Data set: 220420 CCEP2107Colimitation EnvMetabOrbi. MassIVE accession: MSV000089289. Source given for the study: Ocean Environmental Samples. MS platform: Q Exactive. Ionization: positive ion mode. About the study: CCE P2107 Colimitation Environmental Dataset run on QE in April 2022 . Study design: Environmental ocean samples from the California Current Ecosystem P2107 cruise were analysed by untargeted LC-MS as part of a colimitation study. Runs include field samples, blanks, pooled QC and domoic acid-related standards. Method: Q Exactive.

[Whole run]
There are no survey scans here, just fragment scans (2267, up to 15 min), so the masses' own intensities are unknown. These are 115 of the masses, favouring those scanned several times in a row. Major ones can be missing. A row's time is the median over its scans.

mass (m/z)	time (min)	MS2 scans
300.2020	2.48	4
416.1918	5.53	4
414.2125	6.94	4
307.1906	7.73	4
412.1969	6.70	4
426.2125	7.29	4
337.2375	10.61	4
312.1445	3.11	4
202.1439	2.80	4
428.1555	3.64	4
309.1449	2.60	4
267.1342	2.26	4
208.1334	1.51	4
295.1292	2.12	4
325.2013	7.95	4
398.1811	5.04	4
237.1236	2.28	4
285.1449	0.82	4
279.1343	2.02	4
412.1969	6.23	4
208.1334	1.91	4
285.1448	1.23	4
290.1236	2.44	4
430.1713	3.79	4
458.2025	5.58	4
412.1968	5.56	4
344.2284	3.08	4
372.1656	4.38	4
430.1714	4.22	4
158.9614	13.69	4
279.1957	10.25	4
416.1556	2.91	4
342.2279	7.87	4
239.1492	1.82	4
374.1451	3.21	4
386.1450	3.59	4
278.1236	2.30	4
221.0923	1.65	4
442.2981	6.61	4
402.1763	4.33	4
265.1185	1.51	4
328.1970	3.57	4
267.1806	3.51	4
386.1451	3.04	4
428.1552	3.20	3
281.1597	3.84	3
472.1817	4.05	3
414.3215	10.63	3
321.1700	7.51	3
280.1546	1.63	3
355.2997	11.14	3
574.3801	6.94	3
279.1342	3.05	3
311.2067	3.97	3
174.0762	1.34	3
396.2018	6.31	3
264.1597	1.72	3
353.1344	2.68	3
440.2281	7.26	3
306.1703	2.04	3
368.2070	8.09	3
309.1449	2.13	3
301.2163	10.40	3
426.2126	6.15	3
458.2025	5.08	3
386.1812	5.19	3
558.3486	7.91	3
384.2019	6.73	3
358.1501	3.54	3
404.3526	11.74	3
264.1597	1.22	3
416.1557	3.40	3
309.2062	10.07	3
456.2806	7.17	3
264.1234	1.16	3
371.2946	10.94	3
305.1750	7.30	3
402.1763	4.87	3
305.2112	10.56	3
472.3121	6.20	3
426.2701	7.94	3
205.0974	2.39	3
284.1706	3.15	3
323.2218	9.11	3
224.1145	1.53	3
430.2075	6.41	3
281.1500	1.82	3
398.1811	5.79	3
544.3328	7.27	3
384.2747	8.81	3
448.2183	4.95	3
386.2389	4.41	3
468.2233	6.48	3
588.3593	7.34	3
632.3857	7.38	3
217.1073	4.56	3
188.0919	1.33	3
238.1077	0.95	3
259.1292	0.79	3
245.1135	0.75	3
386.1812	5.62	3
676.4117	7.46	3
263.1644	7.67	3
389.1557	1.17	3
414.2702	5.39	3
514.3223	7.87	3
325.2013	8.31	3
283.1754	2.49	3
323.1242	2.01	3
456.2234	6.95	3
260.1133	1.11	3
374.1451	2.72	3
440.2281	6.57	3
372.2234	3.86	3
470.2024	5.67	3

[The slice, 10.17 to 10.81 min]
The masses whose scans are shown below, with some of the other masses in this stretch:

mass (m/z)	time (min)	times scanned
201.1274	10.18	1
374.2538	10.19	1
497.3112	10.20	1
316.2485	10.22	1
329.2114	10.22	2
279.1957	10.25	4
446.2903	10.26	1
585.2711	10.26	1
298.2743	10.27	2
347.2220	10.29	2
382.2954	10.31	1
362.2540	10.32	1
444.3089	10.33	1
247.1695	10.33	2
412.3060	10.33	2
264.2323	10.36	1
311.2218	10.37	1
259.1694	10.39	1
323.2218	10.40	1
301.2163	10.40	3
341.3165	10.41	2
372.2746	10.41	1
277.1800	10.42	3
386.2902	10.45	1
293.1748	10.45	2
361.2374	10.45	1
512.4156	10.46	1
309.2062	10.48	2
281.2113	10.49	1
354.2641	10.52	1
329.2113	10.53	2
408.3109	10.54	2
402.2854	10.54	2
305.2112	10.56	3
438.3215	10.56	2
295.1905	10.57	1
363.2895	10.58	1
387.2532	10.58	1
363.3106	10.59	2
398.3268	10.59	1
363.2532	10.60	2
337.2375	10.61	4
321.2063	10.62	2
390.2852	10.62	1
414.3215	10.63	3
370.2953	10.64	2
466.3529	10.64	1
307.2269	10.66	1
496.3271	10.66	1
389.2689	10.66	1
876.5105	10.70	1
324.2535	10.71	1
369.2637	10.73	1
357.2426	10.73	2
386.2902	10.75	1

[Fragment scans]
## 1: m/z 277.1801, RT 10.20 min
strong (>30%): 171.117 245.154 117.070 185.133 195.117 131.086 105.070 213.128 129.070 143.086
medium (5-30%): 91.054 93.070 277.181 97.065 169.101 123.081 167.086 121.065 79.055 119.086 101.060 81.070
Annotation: Composition C17H25O3+; not identified further. Confidence 1.00.
Assigned peaks: 277.181: C17H25O3+ (precursor) | 245.154: C16H21O2+ (CH4O lost) | 213.128: C15H17O+ | 195.117: C15H15+ | 185.133: C14H17+ (C3H8O3 lost) | 171.117: C13H15+ (C4H10O3 lost) | 143.086: C11H11+ (C6H14O3 lost) | 131.086: C10H11+ (C7H14O3 lost) | 129.070: C10H9+ (C7H16O3 lost) | 123.081: C8H11O+ (C9H14O2 lost) | 121.065: C8H9O+ (C9H16O2 lost) | 119.086: C9H11+ (C8H14O3 lost) | 117.070: C9H9+ (C8H16O3 lost) | 105.070: C8H9+ (C9H16O3 lost) | 101.060: C5H9O2+ (C12H16O lost) | 97.065: C6H9O+ (C11H16O2 lost) | 93.070: C7H9+ (C10H16O3 lost) | 91.054: C7H7+ (C10H18O3 lost) | 81.070: C6H9+ (C11H16O3 lost) | 79.055: C6H7+ (C11H18O3 lost)

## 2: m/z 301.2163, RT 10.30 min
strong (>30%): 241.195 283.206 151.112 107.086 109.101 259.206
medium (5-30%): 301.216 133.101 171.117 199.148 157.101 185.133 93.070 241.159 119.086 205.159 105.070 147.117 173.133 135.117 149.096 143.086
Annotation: Composition C20H29O2+; not identified further. Confidence 1.00.
Assigned peaks: 301.216: C20H29O2+ (precursor) | 283.206: C20H27O+ (H2O lost) | 259.206: C18H27O+ (C2H2O lost) | 241.195: C18H25+ (C2H4O2 lost) | 241.159: C17H21O+ (C3H8O lost) | 205.159: C14H21O+ (C6H8O lost) | 199.148: C15H19+ (C5H10O2 lost) | 185.133: C14H17+ (C6H12O2 lost) | 173.133: C13H17+ (C7H12O2 lost) | 171.117: C13H15+ (C7H14O2 lost) | 157.101: C12H13+ (C8H16O2 lost) | 151.112: C10H15O+ (C10H14O lost) | 149.096: C10H13O+ (C10H16O lost) | 147.117: C11H15+ (C9H14O2 lost) | 143.086: C11H11+ (C9H18O2 lost) | 135.117: C10H15+ (C10H14O2 lost) | 133.101: C10H13+ (C10H16O2 lost) | 119.086: C9H11+ (C11H18O2 lost) | 109.101: C8H13+ (C12H16O2 lost) | 107.086: C8H11+ (C12H18O2 lost) | 105.070: C8H9+ (C12H20O2 lost) | 93.070: C7H9+

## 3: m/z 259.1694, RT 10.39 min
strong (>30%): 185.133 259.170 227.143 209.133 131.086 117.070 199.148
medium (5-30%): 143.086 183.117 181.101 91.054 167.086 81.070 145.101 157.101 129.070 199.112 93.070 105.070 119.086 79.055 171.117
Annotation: Composition C17H23O2+; not identified further. Confidence 1.00.
Assigned peaks: 259.170: C17H23O2+ (precursor) | 227.143: C16H19O+ (CH4O lost) | 209.133: C16H17+ | 199.148: C15H19+ (C2H4O2 lost) | 199.112: C14H15O+ (C3H8O lost) | 185.133: C14H17+ (C3H6O2 lost) | 183.117: C14H15+ (C3H8O2 lost) | 181.101: C14H13+ | 171.117: C13H15+ (C4H8O2 lost) | 157.101: C12H13+ (C5H10O2 lost) | 145.101: C11H13+ (C6H10O2 lost) | 143.086: C11H11+ (C6H12O2 lost) | 131.086: C10H11+ (C7H12O2 lost) | 129.070: C10H9+ (C7H14O2 lost) | 119.086: C9H11+ (C8H12O2 lost) | 117.070: C9H9+ (C8H14O2 lost) | 105.070: C8H9+ (C9H14O2 lost) | 93.070: C7H9+ (C10H14O2 lost) | 91.054: C7H7+ (C10H16O2 lost) | 81.070: C6H9+ (C11H14O2 lost) | 79.055: C6H7+ (C11H16O2 lost)

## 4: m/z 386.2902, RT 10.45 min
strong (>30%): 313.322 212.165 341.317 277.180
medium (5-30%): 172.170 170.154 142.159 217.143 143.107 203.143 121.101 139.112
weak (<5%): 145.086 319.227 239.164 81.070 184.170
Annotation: Tentative composition C21H40NO5+. A better scan would help confirm this. Much of the strong signal is not assigned to this ion.

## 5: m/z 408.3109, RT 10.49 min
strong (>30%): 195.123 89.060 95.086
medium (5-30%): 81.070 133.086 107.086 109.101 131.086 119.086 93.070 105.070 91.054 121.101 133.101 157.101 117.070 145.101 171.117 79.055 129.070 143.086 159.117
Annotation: C24H42NO4+; most likely C24H38O4 as [M+NH4]+. No structure assigned. Confidence 0.87.
Assigned peaks: 171.117: C13H15+ | 159.117: C12H15+ | 157.101: C12H13+ | 145.101: C11H13+ | 143.086: C11H11+ | 133.101: C10H13+ | 131.086: C10H11+ | 129.070: C10H9+ | 121.101: C9H13+ | 119.086: C9H11+ | 117.070: C9H9+ | 109.101: C8H13+ | 107.086: C8H11+ | 105.070: C8H9+ | 95.086: C7H11+ | 93.070: C7H9+ | 91.054: C7H7+ | 81.070: C6H9+ | 79.055: C6H7+

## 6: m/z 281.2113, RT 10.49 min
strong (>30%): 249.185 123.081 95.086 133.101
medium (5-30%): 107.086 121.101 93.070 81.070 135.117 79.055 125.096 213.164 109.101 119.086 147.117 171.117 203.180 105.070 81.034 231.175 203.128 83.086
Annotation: Tentatively the lipid FA 16:3;O methyl ester (C17H28O3, [M+H]+). Confidence 0.70.
Assigned peaks: 249.185: C16H25O2+ (CH4O lost) | 231.175: C16H23O+ | 213.164: C16H21+ | 203.180: C15H23+ (C2H6O3 lost) | 147.117: C11H15+ (C6H14O3 lost) | 135.117: C10H15+ (C7H14O3 lost) | 133.101: C10H13+ (C7H16O3 lost) | 125.096: C8H13O+ (C9H16O2 lost) | 123.081: C8H11O+ (C9H18O2 lost) | 121.101: C9H13+ (C8H16O3 lost) | 119.086: C9H11+ (C8H18O3 lost) | 109.101: C8H13+ (C9H16O3 lost) | 107.086: C8H11+ (C9H18O3 lost) | 105.070: C8H9+ (C9H20O3 lost) | 95.086: C7H11+ (C10H18O3 lost) | 93.070: C7H9+ (C10H20O3 lost) | 83.086: C6H11+ (C11H18O3 lost) | 81.070: C6H9+ | 81.034: C5H5O+ | 79.055: C6H7+

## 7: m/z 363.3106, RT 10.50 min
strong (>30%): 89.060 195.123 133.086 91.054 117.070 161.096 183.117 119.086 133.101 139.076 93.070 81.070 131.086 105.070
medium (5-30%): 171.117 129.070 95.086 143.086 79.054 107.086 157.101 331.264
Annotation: Composition C20H43O5+; not identified further. Another ion of the same compound would help confirm this. Confidence 0.95.
Assigned peaks: 195.123: C8H19O5+ (C12H24 lost) | 139.076: C8H11O2+ | 133.101: C10H13+ | 131.086: C10H11+ | 119.086: C9H11+ | 117.070: C9H9+ | 107.086: C8H11+ | 105.070: C8H9+ | 95.086: C7H11+ | 93.070: C7H9+ | 91.054: C7H7+ | 81.070: C6H9+ | 79.054: C6H7+

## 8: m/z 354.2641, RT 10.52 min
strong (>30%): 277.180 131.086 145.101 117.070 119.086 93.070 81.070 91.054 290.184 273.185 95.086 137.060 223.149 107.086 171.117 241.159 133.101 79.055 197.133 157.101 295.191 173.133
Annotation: Composition C20H36NO4+; not identified further. Confidence 0.97.
Assigned peaks: 295.191: C17H27O4+ (C3H9N lost) | 277.180: C17H25O3+ | 273.185: C18H25O2+ | 241.159: C17H21O+ | 223.149: C17H19+ | 173.133: C13H17+ | 171.117: C13H15+ | 157.101: C12H13+ | 145.101: C11H13+ | 137.060: C8H9O2+ | 133.101: C10H13+ | 131.086: C10H11+ | 119.086: C9H11+ | 117.070: C9H9+ | 107.086: C8H11+ | 95.086: C7H11+ | 93.070: C7H9+ | 91.054: C7H7+ | 81.070: C6H9+ | 79.055: C6H7+

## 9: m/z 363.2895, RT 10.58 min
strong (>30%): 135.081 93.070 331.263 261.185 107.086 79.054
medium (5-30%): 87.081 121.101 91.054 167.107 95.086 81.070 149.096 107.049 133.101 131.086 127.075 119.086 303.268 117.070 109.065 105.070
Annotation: Composition C23H39O3+; not identified further. Confidence 0.96.
Assigned peaks: 331.263: C22H35O2+ (CH4O lost) | 303.268: C21H35O+ (C2H4O2 lost) | 261.185: C17H25O2+ (C6H14O lost) | 167.107: C10H15O2+ (C13H24O lost) | 149.096: C10H13O+ | 135.081: C9H11O+ | 133.101: C10H13+ | 131.086: C10H11+ | 127.075: C7H11O2+ | 121.101: C9H13+ | 119.086: C9H11+ | 117.070: C9H9+ | 109.065: C7H9O+ | 107.086: C8H11+ | 107.049: C7H7O+ | 105.070: C8H9+ | 95.086: C7H11+ | 93.070: C7H9+ | 91.054: C7H7+ | 87.081: C5H11O+ | 81.070: C6H9+ | 79.054: C6H7+

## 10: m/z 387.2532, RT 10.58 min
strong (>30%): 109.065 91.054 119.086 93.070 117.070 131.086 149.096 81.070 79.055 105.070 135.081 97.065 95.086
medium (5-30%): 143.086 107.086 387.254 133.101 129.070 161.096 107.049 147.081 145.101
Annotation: Composition C24H35O4+; not identified further. Confidence 1.00.
Assigned peaks: 387.254: C24H35O4+ (precursor) | 161.096: C11H13O+ | 149.096: C10H13O+ | 147.081: C10H11O+ | 145.101: C11H13+ | 143.086: C11H11+ | 135.081: C9H11O+ | 133.101: C10H13+ | 131.086: C10H11+ | 129.070: C10H9+ | 119.086: C9H11+ | 117.070: C9H9+ | 109.065: C7H9O+ | 107.086: C8H11+ | 107.049: C7H7O+ | 105.070: C8H9+ | 97.065: C6H9O+ | 95.086: C7H11+ | 93.070: C7H9+ | 91.054: C7H7+ | 81.070: C6H9+ | 79.055: C6H7+

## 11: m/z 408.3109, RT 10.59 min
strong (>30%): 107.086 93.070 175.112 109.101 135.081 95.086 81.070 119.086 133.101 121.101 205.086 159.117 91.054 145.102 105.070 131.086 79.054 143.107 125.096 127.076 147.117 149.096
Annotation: C24H42NO4+; most likely C24H38O4 as [M+NH4]+. No structure assigned. Confidence 0.95.
Assigned peaks: 205.086: C12H13O3+ | 175.112: C12H15O+ | 159.117: C12H15+ | 149.096: C10H13O+ | 147.117: C11H15+ | 145.102: C11H13+ | 143.107: C8H15O2+ | 135.081: C9H11O+ | 133.101: C10H13+ | 131.086: C10H11+ | 127.076: C7H11O2+ | 125.096: C8H13O+ | 121.101: C9H13+ | 119.086: C9H11+ | 109.101: C8H13+ | 107.086: C8H11+ | 105.070: C8H9+ | 95.086: C7H11+ | 93.070: C7H9+ | 91.054: C7H7+ | 81.070: C6H9+ | 79.054: C6H7+

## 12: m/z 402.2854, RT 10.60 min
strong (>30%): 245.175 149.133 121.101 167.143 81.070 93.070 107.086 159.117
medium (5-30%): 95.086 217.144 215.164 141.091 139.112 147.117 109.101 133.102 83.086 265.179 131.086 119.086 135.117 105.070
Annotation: C21H40NO6+; most likely C21H36O6 as [M+NH4]+. No structure assigned. Confidence 0.85.
Assigned peaks: 245.175: C13H25O4+ (C8H15NO2 lost) | 217.144: C11H21O4+ (C10H19NO2 lost) | 215.164: C12H23O3+ (C9H17NO3 lost) | 167.143: C11H19O+ | 159.117: C12H15+ | 149.133: C11H17+ | 147.117: C11H15+ | 141.091: C8H13O2+ | 139.112: C9H15O+ | 135.117: C10H15+ | 133.102: C10H13+ | 131.086: C10H11+ | 121.101: C9H13+ | 119.086: C9H11+ | 109.101: C8H13+ | 107.086: C8H11+ | 105.070: C8H9+ | 95.086: C7H11+ | 93.070: C7H9+ | 83.086: C6H11+ | 81.070: C6H9+

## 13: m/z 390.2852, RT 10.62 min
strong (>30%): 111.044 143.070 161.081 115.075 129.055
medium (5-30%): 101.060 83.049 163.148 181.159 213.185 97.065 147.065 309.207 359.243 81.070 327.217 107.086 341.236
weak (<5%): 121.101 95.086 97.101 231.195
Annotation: C20H40NO6+; most likely C20H36O6 as [M+NH4]+. No structure assigned. Confidence 1.00. Likely class: Fatty Acyls.
Assigned peaks: 359.243: C19H35O6+ (CH5N lost) | 327.217: C18H31O5+ | 309.207: C18H29O4+ | 213.185: C13H25O2+ (C7H15NO4 lost) | 181.159: C12H21O+ | 163.148: C12H19+ | 161.081: C7H13O4+ | 147.065: C6H11O4+ | 143.070: C7H11O3+ | 129.055: C6H9O3+ | 121.101: C9H13+ | 115.075: C6H11O2+ | 111.044: C6H7O2+ | 107.086: C8H11+ | 101.060: C5H9O2+ | 97.065: C6H9O+ | 95.086: C7H11+ | 83.049: C5H7O+ | 81.070: C6H9+

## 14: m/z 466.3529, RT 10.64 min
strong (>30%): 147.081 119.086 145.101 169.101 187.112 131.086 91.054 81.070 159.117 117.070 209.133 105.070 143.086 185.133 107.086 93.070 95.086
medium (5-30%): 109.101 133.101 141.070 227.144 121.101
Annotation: Tentative composition C27H48NO5+. Confidence 0.81.
Assigned peaks: 227.144: C16H19O+ | 209.133: C16H17+ | 187.112: C13H15O+ | 185.133: C14H17+ | 169.101: C13H13+ | 159.117: C12H15+ | 147.081: C10H11O+ | 145.101: C11H13+ | 143.086: C11H11+ | 141.070: C11H9+ | 133.101: C10H13+ | 131.086: C10H11+ | 121.101: C9H13+ | 119.086: C9H11+ | 117.070: C9H9+ | 109.101: C8H13+ | 107.086: C8H11+ | 105.070: C8H9+ | 95.086: C7H11+ | 93.070: C7H9+ | 91.054: C7H7+ | 81.070: C6H9+

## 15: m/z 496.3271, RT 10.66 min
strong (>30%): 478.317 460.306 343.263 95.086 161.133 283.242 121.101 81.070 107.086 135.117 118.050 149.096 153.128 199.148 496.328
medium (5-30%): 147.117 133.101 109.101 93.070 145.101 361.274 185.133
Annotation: Composition C27H46NO7+; not identified further. Confidence 0.98.
Assigned peaks: 496.328: C27H46NO7+ (precursor) | 478.317: C27H44NO6+ (H2O lost) | 460.306: C27H42NO5+ (2 H2O lost) | 361.274: C23H37O3+ (C4H9NO4 lost) | 343.263: C23H35O2+ (C4H11NO5 lost) | 283.242: C21H31+ | 199.148: C15H19+ | 185.133: C14H17+ | 161.133: C12H17+ | 153.128: C10H17O+ | 149.096: C10H13O+ | 147.117: C11H15+ | 145.101: C11H13+ | 135.117: C10H15+ | 133.101: C10H13+ | 121.101: C9H13+ | 118.050: C4H8NO3+ | 109.101: C8H13+ | 107.086: C8H11+ | 95.086: C7H11+ | 93.070: C7H9+ | 81.070: C6H9+

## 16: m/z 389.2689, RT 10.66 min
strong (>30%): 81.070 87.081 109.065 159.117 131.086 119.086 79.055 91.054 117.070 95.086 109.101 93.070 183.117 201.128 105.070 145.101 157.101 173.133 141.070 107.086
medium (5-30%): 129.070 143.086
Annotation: Level 3: related to the [M+H]+ ion of Canrenoic acid, CC12CCC(=O)C=C1C=CC1C2CCC2(C)C1CCC2(O)CCC(=O)O, with +C2H6 (+30.0470 Da). Likely C24H36O4, observed as [M+H]+. The link is tentative.
Assigned peaks: 183.117: C14H15+ | 173.133: C13H17+ | 159.117: C12H15+ | 157.101: C12H13+ | 145.101: C11H13+ | 143.086: C11H11+ | 141.070: C11H9+ | 131.086: C10H11+ | 129.070: C10H9+ | 119.086: C9H11+ | 117.070: C9H9+ | 109.101: C8H13+ | 109.065: C7H9O+ | 107.086: C8H11+ | 105.070: C8H9+ | 95.086: C7H11+ | 93.070: C7H9+ | 91.054: C7H7+ | 81.070: C6H9+ | 79.055: C6H7+

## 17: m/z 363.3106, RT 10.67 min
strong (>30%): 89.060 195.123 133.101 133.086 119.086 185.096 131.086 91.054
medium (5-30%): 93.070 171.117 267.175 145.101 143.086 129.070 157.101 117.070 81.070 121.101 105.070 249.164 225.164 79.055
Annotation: Likely 3,6,9,12-Tetraoxatetracosan-1-ol, CCCCCCCCCCCCOCCOCCOCCOCCO or a close isomer (C20H42O5, [M+H]+). Confidence 0.74. Likely class: Organooxygen compounds.
Chance of each structure for C20H42O5 [M+H]+: 3,6,9,12-Tetraoxatetracosan-1-ol, CCCCCCCCCCCCOCCOCCOCCOCCO: 21% | something else: 79%
Assigned peaks: 195.123: C8H19O5+ (C12H24 lost) | 145.101: C11H13+ | 133.101: C10H13+ | 131.086: C10H11+ | 121.101: C9H13+ | 119.086: C9H11+ | 117.070: C9H9+ | 105.070: C8H9+ | 93.070: C7H9+ | 91.054: C7H7+ | 81.070: C6H9+ | 79.055: C6H7+

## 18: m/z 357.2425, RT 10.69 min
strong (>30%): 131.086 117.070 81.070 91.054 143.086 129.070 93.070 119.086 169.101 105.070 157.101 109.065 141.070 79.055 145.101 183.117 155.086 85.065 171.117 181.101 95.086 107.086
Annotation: Composition C23H33O3+; not identified further. Confidence 1.00.
Assigned peaks: 183.117: C14H15+ (C9H18O3 lost) | 181.101: C14H13+ (C9H20O3 lost) | 171.117: C13H15+ (C10H18O3 lost) | 169.101: C13H13+ (C10H20O3 lost) | 157.101: C12H13+ | 155.086: C12H11+ | 145.101: C11H13+ | 143.086: C11H11+ | 141.070: C11H9+ | 131.086: C10H11+ | 129.070: C10H9+ | 119.086: C9H11+ | 117.070: C9H9+ | 109.065: C7H9O+ | 107.086: C8H11+ | 105.070: C8H9+ | 95.086: C7H11+ | 93.070: C7H9+ | 91.054: C7H7+ | 85.065: C5H9O+ | 81.070: C6H9+ | 79.055: C6H7+

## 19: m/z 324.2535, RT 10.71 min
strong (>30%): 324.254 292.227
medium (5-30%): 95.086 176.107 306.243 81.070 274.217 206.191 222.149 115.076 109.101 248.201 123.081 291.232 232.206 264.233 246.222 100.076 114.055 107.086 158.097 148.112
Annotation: Composition C19H34NO3+; not identified further. Confidence 0.99.
Assigned peaks: 324.254: C19H34NO3+ (precursor) | 306.243: C19H32NO2+ (H2O lost) | 292.227: C18H30NO2+ (CH4O lost) | 274.217: C18H28NO+ | 264.233: C17H30NO+ (C2H4O2 lost) | 248.201: C16H26NO+ (C3H8O2 lost) | 246.222: C17H28N+ (C2H6O3 lost) | 232.206: C16H26N+ (C3H8O3 lost) | 222.149: C13H20NO2+ (C6H14O lost) | 206.191: C14H24N+ (C5H10O3 lost) | 176.107: C11H14NO+ | 158.097: C11H12N+ | 148.112: C10H14N+ (C9H20O3 lost) | 123.081: C8H11O+ | 115.076: C6H11O2+ | 114.055: C5H8NO2+ | 109.101: C8H13+ | 107.086: C8H11+ | 100.076: C5H10NO+ | 95.086: C7H11+ | 81.070: C6H9+

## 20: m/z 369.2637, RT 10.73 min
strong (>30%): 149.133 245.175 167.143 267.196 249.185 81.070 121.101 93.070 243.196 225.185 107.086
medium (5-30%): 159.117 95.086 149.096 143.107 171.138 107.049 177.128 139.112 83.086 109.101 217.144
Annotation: Composition C21H37O5+; not identified further. Confidence 0.97.
Assigned peaks: 267.196: C16H27O3+ (C5H10O2 lost) | 249.185: C16H25O2+ (C5H12O3 lost) | 245.175: C13H25O4+ (C8H12O lost) | 243.196: C14H27O3+ (C7H10O2 lost) | 225.185: C14H25O2+ (C7H12O3 lost) | 217.144: C11H21O4+ (C10H16O lost) | 177.128: C12H17O+ (C9H20O4 lost) | 171.138: C10H19O2+ (C11H18O3 lost) | 167.143: C11H19O+ | 159.117: C12H15+ | 149.133: C11H17+ | 149.096: C10H13O+ | 143.107: C8H15O2+ | 139.112: C9H15O+ | 121.101: C9H13+ | 109.101: C8H13+ | 107.086: C8H11+ | 107.049: C7H7O+ | 95.086: C7H11+ | 93.070: C7H9+ | 83.086: C6H11+ | 81.070: C6H9+

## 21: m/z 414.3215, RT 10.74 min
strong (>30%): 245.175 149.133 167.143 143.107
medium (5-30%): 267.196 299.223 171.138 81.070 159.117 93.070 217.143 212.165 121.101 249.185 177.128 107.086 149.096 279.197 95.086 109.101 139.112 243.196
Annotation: Tentative composition C23H44NO5+. Confidence 0.75.
Assigned peaks: 299.223: C17H31O4+ (C6H13NO lost) | 267.196: C16H27O3+ (C7H17NO2 lost) | 245.175: C13H25O4+ (C10H19NO lost) | 243.196: C14H27O3+ (C9H17NO2 lost) | 217.143: C11H21O4+ (C12H23NO lost) | 212.165: C12H22NO2+ | 177.128: C12H17O+ | 171.138: C10H19O2+ | 167.143: C11H19O+ | 159.117: C12H15+ | 149.133: C11H17+ | 149.096: C10H13O+ | 143.107: C8H15O2+ | 139.112: C9H15O+ | 121.101: C9H13+ | 109.101: C8H13+ | 107.086: C8H11+ | 95.086: C7H11+ | 93.070: C7H9+ | 81.070: C6H9+

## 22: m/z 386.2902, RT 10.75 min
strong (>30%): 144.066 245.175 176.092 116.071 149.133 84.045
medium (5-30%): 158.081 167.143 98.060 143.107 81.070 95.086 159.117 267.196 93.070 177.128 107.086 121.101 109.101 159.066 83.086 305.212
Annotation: Tentative composition C21H40NO5+. Confidence 0.59.
Assigned peaks: 305.212: C19H29O3+ | 267.196: C16H27O3+ (C5H13NO2 lost) | 245.175: C13H25O4+ (C8H15NO lost) | 177.128: C12H17O+ | 176.092: C7H14NO4+ | 167.143: C11H19O+ | 159.117: C12H15+ | 159.066: C7H11O4+ | 158.081: C7H12NO3+ | 149.133: C11H17+ | 144.066: C6H10NO3+ | 143.107: C8H15O2+ | 121.101: C9H13+ | 116.071: C5H10NO2+ | 109.101: C8H13+ | 107.086: C8H11+ | 98.060: C5H8NO+ | 95.086: C7H11+ | 93.070: C7H9+ | 84.045: C4H6NO+ | 83.086: C6H11+ | 81.070: C6H9+

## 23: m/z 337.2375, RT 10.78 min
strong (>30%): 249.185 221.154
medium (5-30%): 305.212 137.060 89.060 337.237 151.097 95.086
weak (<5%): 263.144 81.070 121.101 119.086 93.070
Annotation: C20H33O4+; most likely C20H32O4 as [M+H]+. No structure assigned. Confidence 0.84.
Assigned peaks: 337.237: C20H33O4+ (precursor) | 305.212: C19H29O3+ (CH4O lost) | 249.185: C16H25O2+ (C4H8O2 lost) | 221.154: C14H21O2+ (C6H12O2 lost) | 151.097: C6H15O4+ (C14H18 lost) | 137.060: C8H9O2+ | 95.086: C7H11+

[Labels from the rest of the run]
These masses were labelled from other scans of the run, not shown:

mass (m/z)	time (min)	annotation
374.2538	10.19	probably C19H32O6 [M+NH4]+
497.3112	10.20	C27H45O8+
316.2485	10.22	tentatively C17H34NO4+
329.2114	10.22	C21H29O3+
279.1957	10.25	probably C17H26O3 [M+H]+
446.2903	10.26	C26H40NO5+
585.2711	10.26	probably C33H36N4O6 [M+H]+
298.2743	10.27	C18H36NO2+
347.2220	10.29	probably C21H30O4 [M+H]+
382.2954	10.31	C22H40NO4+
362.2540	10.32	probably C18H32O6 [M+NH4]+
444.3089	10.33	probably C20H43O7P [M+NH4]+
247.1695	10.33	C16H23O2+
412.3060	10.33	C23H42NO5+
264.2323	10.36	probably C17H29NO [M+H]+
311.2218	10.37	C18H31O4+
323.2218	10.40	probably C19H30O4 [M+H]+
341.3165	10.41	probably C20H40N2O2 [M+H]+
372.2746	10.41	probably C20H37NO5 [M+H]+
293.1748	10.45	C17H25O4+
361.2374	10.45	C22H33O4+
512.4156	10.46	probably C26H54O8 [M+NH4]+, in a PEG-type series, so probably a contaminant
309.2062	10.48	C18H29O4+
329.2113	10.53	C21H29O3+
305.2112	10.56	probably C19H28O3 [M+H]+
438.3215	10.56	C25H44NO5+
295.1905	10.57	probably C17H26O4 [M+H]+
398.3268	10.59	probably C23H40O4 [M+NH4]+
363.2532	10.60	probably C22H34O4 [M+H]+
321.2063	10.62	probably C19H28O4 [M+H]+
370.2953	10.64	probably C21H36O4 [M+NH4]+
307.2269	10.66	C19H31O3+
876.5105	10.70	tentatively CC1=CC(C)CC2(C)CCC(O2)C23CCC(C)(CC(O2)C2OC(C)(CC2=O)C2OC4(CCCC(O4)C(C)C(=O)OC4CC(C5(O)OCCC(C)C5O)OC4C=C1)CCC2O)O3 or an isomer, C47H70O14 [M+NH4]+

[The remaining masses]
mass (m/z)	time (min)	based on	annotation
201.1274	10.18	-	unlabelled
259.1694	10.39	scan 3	C17H23O2+
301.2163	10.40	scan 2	C20H29O2+
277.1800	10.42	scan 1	C17H25O3+
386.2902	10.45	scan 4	tentatively C21H40NO5+ (the spectrum may be mixed)
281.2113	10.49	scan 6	tentatively FA 16:3;O methyl ester, C17H28O3 [M+H]+
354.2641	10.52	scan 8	C20H36NO4+
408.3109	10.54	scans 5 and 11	probably C24H38O4 [M+NH4]+
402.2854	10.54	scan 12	probably C21H36O6 [M+NH4]+
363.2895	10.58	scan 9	C23H39O3+
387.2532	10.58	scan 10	C24H35O4+
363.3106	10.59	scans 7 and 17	likely 3,6,9,12-Tetraoxatetracosan-1-ol or an isomer, C20H42O5 [M+H]+, usually a lab contaminant
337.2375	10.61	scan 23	probably C20H32O4 [M+H]+
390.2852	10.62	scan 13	probably C20H36O6 [M+NH4]+
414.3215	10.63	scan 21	tentatively C23H44NO5+
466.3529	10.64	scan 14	tentatively C27H48NO5+
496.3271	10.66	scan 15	C27H46NO7+
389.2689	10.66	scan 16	probably C24H36O4 [M+H]+
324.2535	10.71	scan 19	C19H34NO3+
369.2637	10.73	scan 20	C21H37O5+
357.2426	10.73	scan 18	C23H33O3+
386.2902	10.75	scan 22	tentatively C21H40NO5+